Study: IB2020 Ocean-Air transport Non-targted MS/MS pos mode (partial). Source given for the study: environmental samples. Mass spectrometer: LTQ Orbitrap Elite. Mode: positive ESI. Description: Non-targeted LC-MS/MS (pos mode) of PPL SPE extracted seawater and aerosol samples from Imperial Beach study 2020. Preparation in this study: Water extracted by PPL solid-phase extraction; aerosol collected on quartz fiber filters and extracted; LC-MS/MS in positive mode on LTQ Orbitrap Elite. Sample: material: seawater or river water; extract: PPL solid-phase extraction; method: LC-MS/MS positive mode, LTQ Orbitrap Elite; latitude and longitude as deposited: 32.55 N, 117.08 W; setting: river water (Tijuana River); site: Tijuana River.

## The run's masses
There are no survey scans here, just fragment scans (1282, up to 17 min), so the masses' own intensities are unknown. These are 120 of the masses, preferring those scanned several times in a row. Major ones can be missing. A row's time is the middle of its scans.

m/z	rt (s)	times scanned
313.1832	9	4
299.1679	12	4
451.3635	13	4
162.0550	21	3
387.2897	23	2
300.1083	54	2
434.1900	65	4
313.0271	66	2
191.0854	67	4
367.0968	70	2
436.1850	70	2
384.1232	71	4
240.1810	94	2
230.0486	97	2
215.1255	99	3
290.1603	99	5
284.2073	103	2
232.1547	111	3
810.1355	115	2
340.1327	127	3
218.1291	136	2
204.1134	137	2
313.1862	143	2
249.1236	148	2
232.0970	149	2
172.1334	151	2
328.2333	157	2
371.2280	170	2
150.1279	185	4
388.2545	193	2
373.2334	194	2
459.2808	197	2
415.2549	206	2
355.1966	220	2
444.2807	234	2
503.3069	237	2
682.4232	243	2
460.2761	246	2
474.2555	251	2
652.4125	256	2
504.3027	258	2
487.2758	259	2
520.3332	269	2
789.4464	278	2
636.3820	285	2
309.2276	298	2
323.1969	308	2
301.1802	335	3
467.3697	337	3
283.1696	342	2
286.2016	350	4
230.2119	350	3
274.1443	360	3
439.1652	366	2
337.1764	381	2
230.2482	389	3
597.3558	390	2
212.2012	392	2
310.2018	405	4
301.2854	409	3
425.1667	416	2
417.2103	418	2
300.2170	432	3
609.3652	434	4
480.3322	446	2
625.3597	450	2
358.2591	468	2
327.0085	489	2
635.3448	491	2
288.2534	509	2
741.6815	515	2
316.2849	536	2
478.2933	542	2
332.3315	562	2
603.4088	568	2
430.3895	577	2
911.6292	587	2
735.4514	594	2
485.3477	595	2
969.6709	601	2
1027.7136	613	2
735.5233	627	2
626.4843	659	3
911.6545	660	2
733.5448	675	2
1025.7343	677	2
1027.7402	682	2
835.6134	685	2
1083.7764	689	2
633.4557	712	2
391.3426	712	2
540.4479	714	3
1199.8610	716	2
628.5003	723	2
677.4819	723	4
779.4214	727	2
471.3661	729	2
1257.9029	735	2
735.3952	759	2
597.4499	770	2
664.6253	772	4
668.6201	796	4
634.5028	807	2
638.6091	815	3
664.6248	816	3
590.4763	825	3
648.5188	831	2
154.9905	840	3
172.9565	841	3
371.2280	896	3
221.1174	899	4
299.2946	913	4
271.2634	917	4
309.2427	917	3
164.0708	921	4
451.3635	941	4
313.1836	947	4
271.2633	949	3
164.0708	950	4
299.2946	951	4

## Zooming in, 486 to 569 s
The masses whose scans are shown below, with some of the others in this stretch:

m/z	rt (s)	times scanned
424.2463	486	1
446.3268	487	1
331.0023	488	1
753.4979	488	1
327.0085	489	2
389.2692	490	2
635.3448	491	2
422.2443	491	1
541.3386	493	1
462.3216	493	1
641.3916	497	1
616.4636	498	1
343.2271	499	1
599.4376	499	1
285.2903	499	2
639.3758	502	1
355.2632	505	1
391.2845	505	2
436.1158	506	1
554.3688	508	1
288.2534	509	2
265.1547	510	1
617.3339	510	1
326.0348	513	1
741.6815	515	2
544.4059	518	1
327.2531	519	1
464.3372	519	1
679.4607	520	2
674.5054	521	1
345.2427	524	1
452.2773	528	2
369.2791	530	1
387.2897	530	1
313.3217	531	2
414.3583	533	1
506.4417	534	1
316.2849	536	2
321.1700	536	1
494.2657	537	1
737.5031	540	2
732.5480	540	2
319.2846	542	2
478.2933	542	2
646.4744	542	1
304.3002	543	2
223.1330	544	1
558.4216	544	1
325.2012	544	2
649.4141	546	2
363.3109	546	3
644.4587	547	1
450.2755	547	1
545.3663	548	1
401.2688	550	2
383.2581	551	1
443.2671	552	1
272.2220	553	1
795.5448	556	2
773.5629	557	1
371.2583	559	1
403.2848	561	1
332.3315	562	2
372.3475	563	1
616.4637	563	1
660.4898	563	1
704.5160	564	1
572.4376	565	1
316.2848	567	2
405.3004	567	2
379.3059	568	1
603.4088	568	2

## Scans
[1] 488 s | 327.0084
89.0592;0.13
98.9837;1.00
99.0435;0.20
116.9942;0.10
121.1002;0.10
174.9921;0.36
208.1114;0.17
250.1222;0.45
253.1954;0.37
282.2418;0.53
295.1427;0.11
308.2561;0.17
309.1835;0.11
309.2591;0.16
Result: Ion C9H19Cl3O4P+, likely [M+H]+ of C9H18Cl3O4P; structure open.

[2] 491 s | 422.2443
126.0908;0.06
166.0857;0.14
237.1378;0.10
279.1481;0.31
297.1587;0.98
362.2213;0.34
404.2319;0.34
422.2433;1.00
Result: Composition C25H32N3O3+; not identified further.
Peaks:
- 126.0908 C7H12NO+
- 166.0857 C9H12NO2+
- 237.1378 C16H17N2+ loss of C9H15NO3
- 279.1481 C18H19N2O+ loss of C7H13NO2
- 297.1587 C18H21N2O2+ loss of C7H11NO
- 362.2213 C23H28N3O+ loss of C2H4O2
- 404.2319 C25H30N3O2+ loss of H2O
- 422.2433 C25H32N3O3+ precursor

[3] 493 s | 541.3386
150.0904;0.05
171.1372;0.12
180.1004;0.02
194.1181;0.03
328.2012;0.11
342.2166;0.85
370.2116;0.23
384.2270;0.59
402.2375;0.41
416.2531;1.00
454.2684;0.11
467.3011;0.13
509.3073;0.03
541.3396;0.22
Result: Ion C30H45N4O5+, likely [M+H]+ of C30H44N4O5; structure open.
Peaks:
- 150.0904 C9H12NO+
- 171.1372 C10H19O2+
- 328.2012 C19H26N3O2+
- 342.2166 C20H28N3O2+ loss of C10H17NO3
- 370.2116 C21H28N3O3+ loss of C9H17NO2
- 384.2270 C22H30N3O3+ loss of C8H15NO2
- 402.2375 C22H32N3O4+ loss of C8H13NO
- 416.2531 C23H34N3O4+ loss of C7H11NO
- 454.2684 C26H36N3O4+ loss of C4H9NO
- 541.3396 C30H45N4O5+ precursor

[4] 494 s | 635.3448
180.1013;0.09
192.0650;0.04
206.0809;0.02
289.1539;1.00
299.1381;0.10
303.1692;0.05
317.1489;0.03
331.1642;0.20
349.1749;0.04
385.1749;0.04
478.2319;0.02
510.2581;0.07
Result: Ion C35H47N4O7+, likely [M+H]+ of C35H46N4O7; structure open.
Peaks:
- 180.1013 C10H14NO2+
- 289.1539 C16H21N2O3+
- 299.1381 C17H19N2O3+
- 303.1692 C17H23N2O3+
- 331.1642 C18H23N2O4+
- 510.2581 C28H36N3O6+ loss of C7H11NO

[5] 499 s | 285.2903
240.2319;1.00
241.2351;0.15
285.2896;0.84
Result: Ion C17H37N2O+, likely [M+H]+ of C17H36N2O; structure open.
Structure candidates for C17H36N2O [M+H]+, most likely first:
- N-[3-(Dimethylamino)propyl]dodecanamide, CCCCCCCCCCCC(=O)NCCCN(C)C: 0.40
- N-[2-(dimethylamino)ethyl]tridecanamide, CCCCCCCCCCCCC(=O)NCCN(C)C: 0.06
- N-[3-(ethylamino)propyl]dodecanamide, CCCCCCCCCCCC(=O)NCCCNCC: 0.05
- none of these: 0.49
Peaks:
- 240.2319 C15H30NO+ loss of C2H7N
- 285.2896 C17H37N2O+ precursor

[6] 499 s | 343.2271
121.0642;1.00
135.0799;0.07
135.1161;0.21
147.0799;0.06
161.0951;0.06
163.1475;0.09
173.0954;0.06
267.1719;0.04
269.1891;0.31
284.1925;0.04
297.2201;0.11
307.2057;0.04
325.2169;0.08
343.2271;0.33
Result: Ion C22H31O3+, likely [M+H]+ of C22H30O3; structure open.
Structure candidates for C22H30O3 [M+H]+, most likely first:
- 3-oxo-23,24-bisnorchola-1,4-dien-22-oate, CC(C(=O)O)C1CCC2C3CCC4=CC(=O)C=CC4(C)C3CCC12C: 0.34
- none of these: 0.66
Peaks:
- 121.0642 C8H9O+
- 135.0799 C9H11O+
- 135.1161 C10H15+
- 147.0799 C10H11O+ loss of C12H20O2
- 161.0951 C11H13O+ loss of C11H18O2
- 163.1475 C12H19+ loss of C10H12O3
- 173.0954 C12H13O+ loss of C10H18O2
- 269.1891 C19H25O+ loss of C3H6O2
- 297.2201 C21H29O+ loss of CH2O2
- 343.2271 C22H31O3+ precursor

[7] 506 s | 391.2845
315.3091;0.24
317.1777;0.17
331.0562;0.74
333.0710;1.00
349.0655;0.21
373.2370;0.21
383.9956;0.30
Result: Composition C24H39O4+; not identified further. This scan alone may not settle the call.

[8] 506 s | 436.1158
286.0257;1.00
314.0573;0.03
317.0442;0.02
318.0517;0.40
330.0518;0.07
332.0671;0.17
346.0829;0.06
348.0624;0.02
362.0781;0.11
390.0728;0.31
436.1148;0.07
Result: Ion C21H23ClNO7+, likely [M+H]+ of C21H22ClNO7; structure open. Class: Benzene and substituted derivatives.
Structure candidates for C21H22ClNO7 [M+H]+, most likely first:
- CCOC(=O)c1c(COCC(=O)OC)nc(C)c(C(=O)OC)c1-c1ccccc1Cl (in silico): 0.19
- CCOC(=O)c1c(C)nc(COCC(=O)O)c(C(=O)OCC)c1-c1ccccc1Cl (in silico): 0.03
- none of these: 0.78
Peaks:
- 286.0257 C15H9ClNO3+ loss of C6H14O4
- 318.0517 C16H13ClNO4+ loss of C5H10O3
- 330.0518 C17H13ClNO4+ loss of C4H10O3
- 332.0671 C17H15ClNO4+ loss of C4H8O3
- 346.0829 C18H17ClNO4+ loss of C3H6O3
- 362.0781 C18H17ClNO5+ loss of C3H6O2
- 390.0728 C19H17ClNO6+ loss of C2H6O
- 436.1148 C21H23ClNO7+ precursor

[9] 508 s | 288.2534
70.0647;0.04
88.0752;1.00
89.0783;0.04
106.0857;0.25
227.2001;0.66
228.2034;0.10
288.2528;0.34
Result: [M+H]+ of C16H33NO3; a weak lead is Lauryl diethanolamide, CCCCCCCCCCCC(=O)N(CCO)CCO or something close to it.
Peaks:
- 70.0647 C4H8N+
- 88.0752 C4H10NO+
- 106.0857 C4H12NO2+ loss of C12H22O
- 227.2001 C14H27O2+ loss of C2H7NO
- 288.2528 C16H34NO3+ precursor

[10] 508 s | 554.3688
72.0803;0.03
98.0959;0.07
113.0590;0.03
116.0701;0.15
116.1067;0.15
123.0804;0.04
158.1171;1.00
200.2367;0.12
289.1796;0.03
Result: Composition C30H52NO8+; not identified further.
Peaks:
- 98.0959 C6H12N+
- 116.0701 C5H10NO2+
- 116.1067 C6H14NO+
- 158.1171 C8H16NO2+
- 200.2367 C13H30N+

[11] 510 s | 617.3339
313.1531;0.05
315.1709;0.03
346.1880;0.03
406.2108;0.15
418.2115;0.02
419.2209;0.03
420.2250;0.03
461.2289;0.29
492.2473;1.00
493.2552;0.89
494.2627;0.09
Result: Ion C35H45N4O6+, likely [M+H]+ of C35H44N4O6; structure open.
Peaks:
- 313.1531 C18H21N2O3+
- 406.2108 C24H28N3O3+
- 492.2473 C28H34N3O5+ loss of C7H11NO
- 494.2627 C28H36N3O5+ loss of C7H9NO

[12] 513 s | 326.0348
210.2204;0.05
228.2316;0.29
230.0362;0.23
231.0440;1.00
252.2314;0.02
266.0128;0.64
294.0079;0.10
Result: Ion C15H14Cl2NO3+, likely [M+H]+ of C15H13Cl2NO3; structure open. Class: Benzene and substituted derivatives.
Structure candidates for C15H13Cl2NO3 [M+H]+, most likely first:
- COC(=O)Cc1ccccc1Nc1c(Cl)cc(O)cc1Cl (in silico): 0.08
- methyl 2-[2-(2,6-dichloroanilino)-5-hydroxyphenyl]acetate, COC(=O)Cc1cc(O)ccc1Nc1c(Cl)cccc1Cl (in silico): 0.04
- COC(=O)Cc1ccccc1Nc1c(Cl)ccc(O)c1Cl (in silico): 0.04
- none of these: 0.84
Peaks:
- 230.0362 C13H9ClNO+ loss of C2H5ClO2
- 231.0440 C13H10ClNO+•
- 266.0128 C13H10Cl2NO+ loss of C2H4O2
- 294.0079 C14H10Cl2NO2+ loss of CH4O

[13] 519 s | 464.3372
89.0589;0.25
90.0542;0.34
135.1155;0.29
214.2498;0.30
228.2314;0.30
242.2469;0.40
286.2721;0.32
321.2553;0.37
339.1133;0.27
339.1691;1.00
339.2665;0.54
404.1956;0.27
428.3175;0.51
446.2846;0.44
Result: Tentative composition C27H46NO5+.
Peaks:
- 90.0542 C3H8NO2+
- 135.1155 C10H15+
- 228.2314 C14H30NO+
- 242.2469 C15H32NO+
- 286.2721 C17H36NO2+ loss of C10H10O3
- 321.2553 C24H33+
- 339.2665 C24H35O+

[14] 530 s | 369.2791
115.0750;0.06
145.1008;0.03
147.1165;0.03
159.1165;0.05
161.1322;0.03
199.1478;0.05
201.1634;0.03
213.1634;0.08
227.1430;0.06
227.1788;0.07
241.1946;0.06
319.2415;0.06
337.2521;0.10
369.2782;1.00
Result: Composition C25H37O2+; not identified further.
Peaks:
- 115.0750 C6H11O2+
- 145.1008 C11H13+
- 147.1165 C11H15+
- 159.1165 C12H15+
- 161.1322 C12H17+
- 199.1478 C15H19+ loss of C10H18O2
- 201.1634 C15H21+ loss of C10H16O2
- 213.1634 C16H21+ loss of C9H16O2
- 227.1430 C16H19O+ loss of C9H18O
- 227.1788 C17H23+ loss of C8H14O2
- 241.1946 C18H25+ loss of C7H12O2
- 319.2415 C24H31+
- 337.2521 C24H33O+ loss of CH4O
- 369.2782 C25H37O2+ precursor

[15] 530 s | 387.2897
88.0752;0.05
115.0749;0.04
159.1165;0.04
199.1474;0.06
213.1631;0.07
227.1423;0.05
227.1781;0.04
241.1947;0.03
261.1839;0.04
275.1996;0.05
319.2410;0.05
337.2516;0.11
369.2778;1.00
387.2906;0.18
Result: Composition C25H39O3+; not identified further. Class: Steroids and steroid derivatives.
Peaks:
- 159.1165 C12H15+
- 199.1474 C15H19+ loss of C10H20O3
- 213.1631 C16H21+ loss of C9H18O3
- 227.1423 C16H19O+ loss of C9H20O2
- 275.1996 C18H27O2+ loss of C7H12O
- 319.2410 C24H31+
- 337.2516 C24H33O+
- 369.2778 C25H37O2+ loss of H2O
- 387.2906 C25H39O3+ precursor

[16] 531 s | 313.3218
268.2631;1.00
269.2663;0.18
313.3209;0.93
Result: Likely N-[3-(dimethylamino)propyl]tetradecanamide, CCCCCCCCCCCCCC(=O)NCCCN(C)C or a close isomer (C19H40N2O, [M+H]+).
Peaks:
- 268.2631 C17H34NO+ loss of C2H7N
- 313.3209 C19H41N2O+ precursor

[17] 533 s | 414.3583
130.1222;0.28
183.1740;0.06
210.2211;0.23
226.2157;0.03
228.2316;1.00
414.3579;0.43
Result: Composition C24H48NO4+; not identified further.
Peaks:
- 130.1222 C7H16NO+
- 183.1740 C12H23O+
- 210.2211 C14H28N+
- 228.2316 C14H30NO+ loss of C10H18O3
- 414.3579 C24H48NO4+ precursor

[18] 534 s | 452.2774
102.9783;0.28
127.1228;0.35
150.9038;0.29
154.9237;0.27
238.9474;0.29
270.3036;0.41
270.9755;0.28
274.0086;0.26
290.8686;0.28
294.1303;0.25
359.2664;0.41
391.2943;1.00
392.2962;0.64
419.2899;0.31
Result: Composition C21H43NO7P+; not identified further. This scan alone may not settle the call.

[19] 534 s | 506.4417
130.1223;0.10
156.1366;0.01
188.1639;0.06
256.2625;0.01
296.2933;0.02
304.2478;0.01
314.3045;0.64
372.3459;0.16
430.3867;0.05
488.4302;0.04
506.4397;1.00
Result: Formula only (level 4): C28H59NO6, [M+H]+.
Peaks:
- 130.1223 C7H16NO+
- 188.1639 C10H22NO2+
- 314.3045 C19H40NO2+ loss of C9H20O4
- 372.3459 C22H46NO3+ loss of C6H14O3
- 430.3867 C25H52NO4+ loss of C3H8O2
- 488.4302 C28H58NO5+ loss of H2O
- 506.4397 C28H60NO6+ precursor

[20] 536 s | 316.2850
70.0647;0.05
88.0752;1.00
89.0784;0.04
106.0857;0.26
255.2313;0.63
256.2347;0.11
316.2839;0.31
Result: Ion C18H38NO3+, likely [M+H]+ of C18H37NO3; structure open.
Peaks:
- 70.0647 C4H8N+
- 88.0752 C4H10NO+
- 106.0857 C4H12NO2+
- 255.2313 C16H31O2+ loss of C2H7NO
- 316.2839 C18H38NO3+ precursor

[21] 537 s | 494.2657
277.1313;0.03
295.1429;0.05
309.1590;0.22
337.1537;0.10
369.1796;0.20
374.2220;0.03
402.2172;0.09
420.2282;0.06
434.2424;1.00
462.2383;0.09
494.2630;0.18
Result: Ion C28H36N3O5+, likely [M+H]+ of C28H35N3O5; structure open.
Peaks:
- 295.1429 C18H19N2O2+ loss of C10H17NO3
- 309.1590 C19H21N2O2+ loss of C9H15NO3
- 337.1537 C20H21N2O3+ loss of C8H15NO2
- 369.1796 C21H25N2O4+ loss of C7H11NO
- 434.2424 C26H32N3O3+ loss of C2H4O2
- 462.2383 C27H32N3O4+ loss of CH4O
- 494.2630 C28H36N3O5+ precursor

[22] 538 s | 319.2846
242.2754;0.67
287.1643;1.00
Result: Composition C18H39O4+; not identified further. This scan alone may not settle the call.

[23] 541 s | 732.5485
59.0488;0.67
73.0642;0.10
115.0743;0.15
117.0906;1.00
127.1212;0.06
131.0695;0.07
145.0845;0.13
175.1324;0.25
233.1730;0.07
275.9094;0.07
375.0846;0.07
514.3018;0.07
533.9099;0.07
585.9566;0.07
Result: Likely PPG (12), CC(O)COC(C)COC(C)COC(C)COC(C)COC(C)COC(C)COC(C)COC(C)COC(C)COC(C)COC(C)CO (C36H74O13, [M+NH4]+).
Structure candidates for C36H74O13 [M+NH4]+, most likely first:
- PPG (12), CC(O)COC(C)COC(C)COC(C)COC(C)COC(C)COC(C)COC(C)COC(C)COC(C)COC(C)COC(C)CO: 0.88
- none of these: 0.12
Peaks:
- 59.0488 C3H7O+
- 73.0642 C4H9O+
- 115.0743 C6H11O2+
- 117.0906 C6H13O2+
- 131.0695 C6H11O3+
- 145.0845 C7H13O3+
- 175.1324 C9H19O3+
- 233.1730 C12H25O4+

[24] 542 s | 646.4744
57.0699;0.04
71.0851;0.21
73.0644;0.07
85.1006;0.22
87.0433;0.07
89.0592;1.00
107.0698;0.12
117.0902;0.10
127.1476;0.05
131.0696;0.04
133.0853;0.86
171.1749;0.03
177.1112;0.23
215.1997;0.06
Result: Ion C31H68NO12+, likely [M+NH4]+ of C31H64O12; structure open.
Structure candidates for C31H64O12 [M+NH4]+, most likely first:
- CCCCCCCCCOCCOCCOCCOCCOCCOCCOCCOCCOCCOCCOCCO: 0.45
- none of these: 0.55
Peaks:
- 57.0699 C4H9+
- 71.0851 C5H11+
- 73.0644 C4H9O+
- 85.1006 C6H13+
- 87.0433 C4H7O2+
- 89.0592 C4H9O2+
- 107.0698 C4H11O3+
- 117.0902 C6H13O2+
- 127.1476 C9H19+
- 131.0696 C6H11O3+
- 133.0853 C6H13O3+
- 177.1112 C8H17O4+
- 215.1997 C13H27O2+

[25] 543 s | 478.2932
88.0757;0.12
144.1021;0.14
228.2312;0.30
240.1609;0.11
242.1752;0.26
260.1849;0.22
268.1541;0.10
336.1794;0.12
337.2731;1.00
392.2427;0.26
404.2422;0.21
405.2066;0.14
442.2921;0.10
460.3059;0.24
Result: Lipid: LPE 18:2 (C23H44NO7P, [M+H]+). Double-bond position and branching are not determined.
Peaks:
- 88.0757 C4H10NO+
- 144.1021 C7H14NO2+
- 228.2312 C14H30NO+
- 260.1849 C13H26NO4+
- 268.1541 C14H22NO4+
- 337.2731 C21H37O3+ loss of C2H8NO4P

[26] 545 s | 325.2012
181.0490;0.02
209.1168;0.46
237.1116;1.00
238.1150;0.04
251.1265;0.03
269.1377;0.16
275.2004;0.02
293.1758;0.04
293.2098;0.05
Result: Ion C18H29O5+, likely [M+H]+ of C18H28O5; structure open.
Peaks:
- 209.1168 C12H17O3+ loss of C6H12O2
- 237.1116 C13H17O4+ loss of C5H12O
- 269.1377 C14H21O5+ loss of C4H8

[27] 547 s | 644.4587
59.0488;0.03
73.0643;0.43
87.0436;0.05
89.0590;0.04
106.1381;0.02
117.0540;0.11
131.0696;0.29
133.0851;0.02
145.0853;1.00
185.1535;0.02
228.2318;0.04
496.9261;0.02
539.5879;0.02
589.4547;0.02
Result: Ion C31H66NO12+, likely [M+NH4]+ of C31H62O12; structure open.
Structure candidates for C31H62O12 [M+NH4]+, most likely first:
- CCCCCCCCOCCOCCOCCOCCOCCOCCOCCOCCOCCOCCC(=O)OCC: 0.48
- none of these: 0.52
Peaks:
- 73.0643 C4H9O+
- 87.0436 C4H7O2+
- 117.0540 C5H9O3+
- 131.0696 C6H11O3+
- 145.0853 C7H13O3+

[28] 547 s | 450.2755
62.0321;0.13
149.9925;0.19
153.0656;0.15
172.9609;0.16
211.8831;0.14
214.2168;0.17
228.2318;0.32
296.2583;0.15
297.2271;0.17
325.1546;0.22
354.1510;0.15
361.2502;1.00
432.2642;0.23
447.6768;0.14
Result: Ranked ion formulas (unconfirmed): C27H36N3O3+, score 0.72. Top candidate: [M+H]+ of C27H35N3O3. Under C27H36N3O3+: assigned ions: 432.2642 C27H34N3O2+, 361.2502 C26H33O+, 325.1546 C19H21N2O3+, 153.0656 C7H9N2O2+. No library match.

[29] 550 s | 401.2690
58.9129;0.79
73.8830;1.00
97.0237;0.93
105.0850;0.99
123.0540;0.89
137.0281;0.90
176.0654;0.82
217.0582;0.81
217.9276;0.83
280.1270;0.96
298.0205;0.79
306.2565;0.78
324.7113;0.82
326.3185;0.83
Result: Composition C25H37O4+; not identified further. This scan alone may not settle the call.

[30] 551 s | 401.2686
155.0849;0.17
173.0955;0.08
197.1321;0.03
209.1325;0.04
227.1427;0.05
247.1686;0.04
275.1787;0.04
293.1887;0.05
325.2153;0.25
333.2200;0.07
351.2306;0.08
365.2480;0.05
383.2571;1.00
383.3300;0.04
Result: Composition C25H37O4+; not identified further.
Peaks:
- 155.0849 C12H11+
- 173.0955 C12H13O+
- 227.1427 C16H19O+ loss of C9H18O3
- 247.1686 C16H23O2+ loss of C9H14O2
- 325.2153 C22H29O2+ loss of C3H8O2
- 333.2200 C24H29O+
- 351.2306 C24H31O2+
- 383.2571 C25H35O3+ loss of H2O

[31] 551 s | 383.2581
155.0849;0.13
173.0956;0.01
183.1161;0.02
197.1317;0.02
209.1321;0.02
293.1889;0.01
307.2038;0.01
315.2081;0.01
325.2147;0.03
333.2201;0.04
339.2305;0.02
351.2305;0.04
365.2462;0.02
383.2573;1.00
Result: Composition C25H35O3+; not identified further.
Peaks:
- 155.0849 C12H11+
- 173.0956 C12H13O+
- 183.1161 C14H15+
- 197.1317 C15H17+ loss of C10H18O3
- 209.1321 C16H17+ loss of C9H18O3
- 293.1889 C21H25O+ loss of C4H10O2
- 307.2038 C22H27O+ loss of C3H8O2
- 325.2147 C22H29O2+ loss of C3H6O
- 333.2201 C24H29O+
- 339.2305 C23H31O2+ loss of C2H4O
- 351.2305 C24H31O2+ loss of CH4O
- 365.2462 C25H33O2+ loss of H2O
- 383.2573 C25H35O3+ precursor

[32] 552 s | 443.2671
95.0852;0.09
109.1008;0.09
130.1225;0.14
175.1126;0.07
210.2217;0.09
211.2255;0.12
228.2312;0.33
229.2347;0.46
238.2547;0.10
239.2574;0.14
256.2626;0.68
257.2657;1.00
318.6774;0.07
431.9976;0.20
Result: Low-mass fragments fit 130.1225 C7H16NO+, 109.1008 C8H13+, 95.0852 C7H11+. Formula: undetermined. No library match.

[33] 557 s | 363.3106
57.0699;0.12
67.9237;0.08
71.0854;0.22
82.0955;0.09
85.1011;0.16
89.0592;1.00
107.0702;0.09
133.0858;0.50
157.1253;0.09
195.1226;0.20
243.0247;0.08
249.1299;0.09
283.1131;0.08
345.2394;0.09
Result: [M+H]+ of C20H42O5; a weak lead is 3,6,9,12-Tetraoxatetracosan-1-ol, CCCCCCCCCCCCOCCOCCOCCOCCO or something close to it. This scan alone may not settle the call.
Peaks:
- 57.0699 C4H9+
- 71.0854 C5H11+
- 85.1011 C6H13+
- 107.0702 C4H11O3+
- 195.1226 C8H19O5+ loss of C12H24

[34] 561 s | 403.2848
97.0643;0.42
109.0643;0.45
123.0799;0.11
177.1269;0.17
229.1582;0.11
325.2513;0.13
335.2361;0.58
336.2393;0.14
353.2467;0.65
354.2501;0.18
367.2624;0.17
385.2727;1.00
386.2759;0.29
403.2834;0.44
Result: Composition C25H39O4+; not identified further. Class: Steroids and steroid derivatives.
Peaks:
- 97.0643 C6H9O+
- 109.0643 C7H9O+
- 123.0799 C8H11O+
- 177.1269 C12H17O+
- 229.1582 C16H21O+ loss of C9H18O3
- 325.2513 C23H33O+ loss of C2H6O3
- 335.2361 C24H31O+
- 353.2467 C24H33O2+
- 367.2624 C25H35O2+ loss of 2 H2O
- 385.2727 C25H37O3+ loss of H2O
- 403.2834 C25H39O4+ precursor

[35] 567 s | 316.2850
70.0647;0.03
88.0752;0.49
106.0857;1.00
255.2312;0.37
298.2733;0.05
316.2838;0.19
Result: Ion C18H38NO3+, likely [M+H]+ of C18H37NO3; structure open.
Structure candidates for C18H37NO3 [M+H]+, most likely first:
- N,N-bis(2-hydroxyethyl)tetradecanamide, CCCCCCCCCCCCCC(=O)N(CCO)CCO: 0.50
- none of these: 0.50
Peaks:
- 88.0752 C4H10NO+
- 106.0857 C4H12NO2+
- 255.2312 C16H31O2+ loss of C2H7NO
- 298.2733 C18H36NO2+ loss of H2O
- 316.2838 C18H38NO3+ precursor

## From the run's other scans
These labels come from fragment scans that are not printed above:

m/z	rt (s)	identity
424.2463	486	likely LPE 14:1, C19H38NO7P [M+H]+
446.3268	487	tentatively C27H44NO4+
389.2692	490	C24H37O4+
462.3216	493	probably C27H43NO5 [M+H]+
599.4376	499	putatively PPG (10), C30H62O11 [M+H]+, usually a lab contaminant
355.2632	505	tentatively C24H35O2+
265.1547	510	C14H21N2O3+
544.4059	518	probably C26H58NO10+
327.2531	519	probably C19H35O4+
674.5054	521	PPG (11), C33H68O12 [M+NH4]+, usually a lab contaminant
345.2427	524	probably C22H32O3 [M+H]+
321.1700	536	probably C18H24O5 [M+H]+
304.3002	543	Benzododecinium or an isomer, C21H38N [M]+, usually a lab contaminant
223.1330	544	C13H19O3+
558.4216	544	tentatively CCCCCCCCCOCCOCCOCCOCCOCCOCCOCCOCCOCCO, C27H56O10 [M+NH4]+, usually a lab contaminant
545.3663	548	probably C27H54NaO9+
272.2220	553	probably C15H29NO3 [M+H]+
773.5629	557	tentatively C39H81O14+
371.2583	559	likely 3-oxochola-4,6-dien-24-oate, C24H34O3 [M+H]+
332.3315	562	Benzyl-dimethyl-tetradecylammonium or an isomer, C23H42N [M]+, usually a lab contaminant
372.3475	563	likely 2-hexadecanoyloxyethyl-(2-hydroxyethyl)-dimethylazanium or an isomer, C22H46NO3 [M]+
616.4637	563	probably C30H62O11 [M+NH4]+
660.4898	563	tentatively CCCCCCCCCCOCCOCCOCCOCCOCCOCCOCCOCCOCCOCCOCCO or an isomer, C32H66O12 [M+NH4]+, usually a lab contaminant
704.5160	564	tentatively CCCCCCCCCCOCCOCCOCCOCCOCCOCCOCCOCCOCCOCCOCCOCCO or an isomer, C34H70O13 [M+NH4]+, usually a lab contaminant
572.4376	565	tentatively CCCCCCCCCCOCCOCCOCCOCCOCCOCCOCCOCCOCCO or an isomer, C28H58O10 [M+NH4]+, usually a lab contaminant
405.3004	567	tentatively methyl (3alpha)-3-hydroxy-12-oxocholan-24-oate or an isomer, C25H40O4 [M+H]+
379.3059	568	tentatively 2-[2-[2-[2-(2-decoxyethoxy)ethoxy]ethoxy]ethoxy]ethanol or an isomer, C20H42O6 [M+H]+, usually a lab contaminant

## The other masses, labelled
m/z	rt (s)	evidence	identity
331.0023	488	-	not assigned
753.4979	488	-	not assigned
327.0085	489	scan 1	probably C9H18Cl3O4P [M+H]+
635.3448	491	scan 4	probably C35H46N4O7 [M+H]+
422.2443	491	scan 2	C25H32N3O3+
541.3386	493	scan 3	probably C30H44N4O5 [M+H]+
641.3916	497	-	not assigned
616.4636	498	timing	probably [M+NH4]+ of the molecule that gives 599.4376 (putatively PPG (10)), usually a lab contaminant
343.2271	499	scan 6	probably C22H30O3 [M+H]+
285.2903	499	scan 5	probably C17H36N2O [M+H]+
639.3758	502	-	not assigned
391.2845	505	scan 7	probably C24H39O4+
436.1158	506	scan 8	probably C21H22ClNO7 [M+H]+
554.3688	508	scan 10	C30H52NO8+
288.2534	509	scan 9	tentatively Lauryl diethanolamide or an isomer, C16H33NO3 [M+H]+, usually a lab contaminant
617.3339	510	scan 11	probably C35H44N4O6 [M+H]+
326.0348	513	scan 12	probably C15H13Cl2NO3 [M+H]+
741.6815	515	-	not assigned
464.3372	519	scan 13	tentatively C27H46NO5+
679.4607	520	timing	probably [M+Na]+ of the molecule that gives 674.5054 (PPG (11)), usually a lab contaminant
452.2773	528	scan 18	probably C21H43NO7P+
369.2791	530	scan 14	C25H37O2+
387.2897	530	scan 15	C25H39O3+
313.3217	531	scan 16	likely N-[3-(dimethylamino)propyl]tetradecanamide or an isomer, C19H40N2O [M+H]+, usually a lab contaminant
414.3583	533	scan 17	C24H48NO4+
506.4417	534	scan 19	probably C28H59NO6 [M+H]+
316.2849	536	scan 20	probably C18H37NO3 [M+H]+
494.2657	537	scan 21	probably C28H35N3O5 [M+H]+
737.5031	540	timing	probably [M+Na]+ of the molecule that gives 732.5480 (likely PPG (12)), usually a lab contaminant
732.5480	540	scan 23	likely PPG (12), C36H74O13 [M+NH4]+, usually a lab contaminant
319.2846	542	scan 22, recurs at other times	probably C18H39O4+ (perhaps background, or a peak's tail)
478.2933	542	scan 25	LPE 18:2, C23H44NO7P [M+H]+
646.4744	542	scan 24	probably C31H64O12 [M+NH4]+
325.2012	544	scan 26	probably C18H28O5 [M+H]+
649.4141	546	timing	probably [M+Na]+ of the molecule that gives 644.4587 (C31H62O12)
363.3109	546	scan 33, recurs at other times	tentatively 3,6,9,12-Tetraoxatetracosan-1-ol or an isomer, C20H42O5 [M+H]+, usually a lab contaminant (perhaps background, or a peak's tail)
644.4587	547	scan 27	probably C31H62O12 [M+NH4]+
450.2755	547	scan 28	not assigned
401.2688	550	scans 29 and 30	probably C25H37O4+
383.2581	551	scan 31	C25H35O3+
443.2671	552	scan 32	not assigned
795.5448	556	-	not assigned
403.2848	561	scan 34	C25H39O4+
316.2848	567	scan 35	probably C18H37NO3 [M+H]+
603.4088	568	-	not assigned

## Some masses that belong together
- At 499 s, 2 masses probably come from one molecule, putatively PPG (10) (C30H62O11), usually a lab contaminant: 599.4376 [M+H]+ and 616.4636 [M+NH4]+.
- At 521 s, 2 masses probably come from one molecule, PPG (11) (C33H68O12), usually a lab contaminant: 674.5054 [M+NH4]+ and 679.4607 [M+Na]+.
- At 540 s, 2 masses probably come from one molecule, likely PPG (12) (C36H74O13), usually a lab contaminant: 732.5480 [M+NH4]+ and 737.5031 [M+Na]+.
- At 547 s, 2 masses probably come from one molecule, C31H62O12: 644.4587 [M+NH4]+ and 649.4141 [M+Na]+.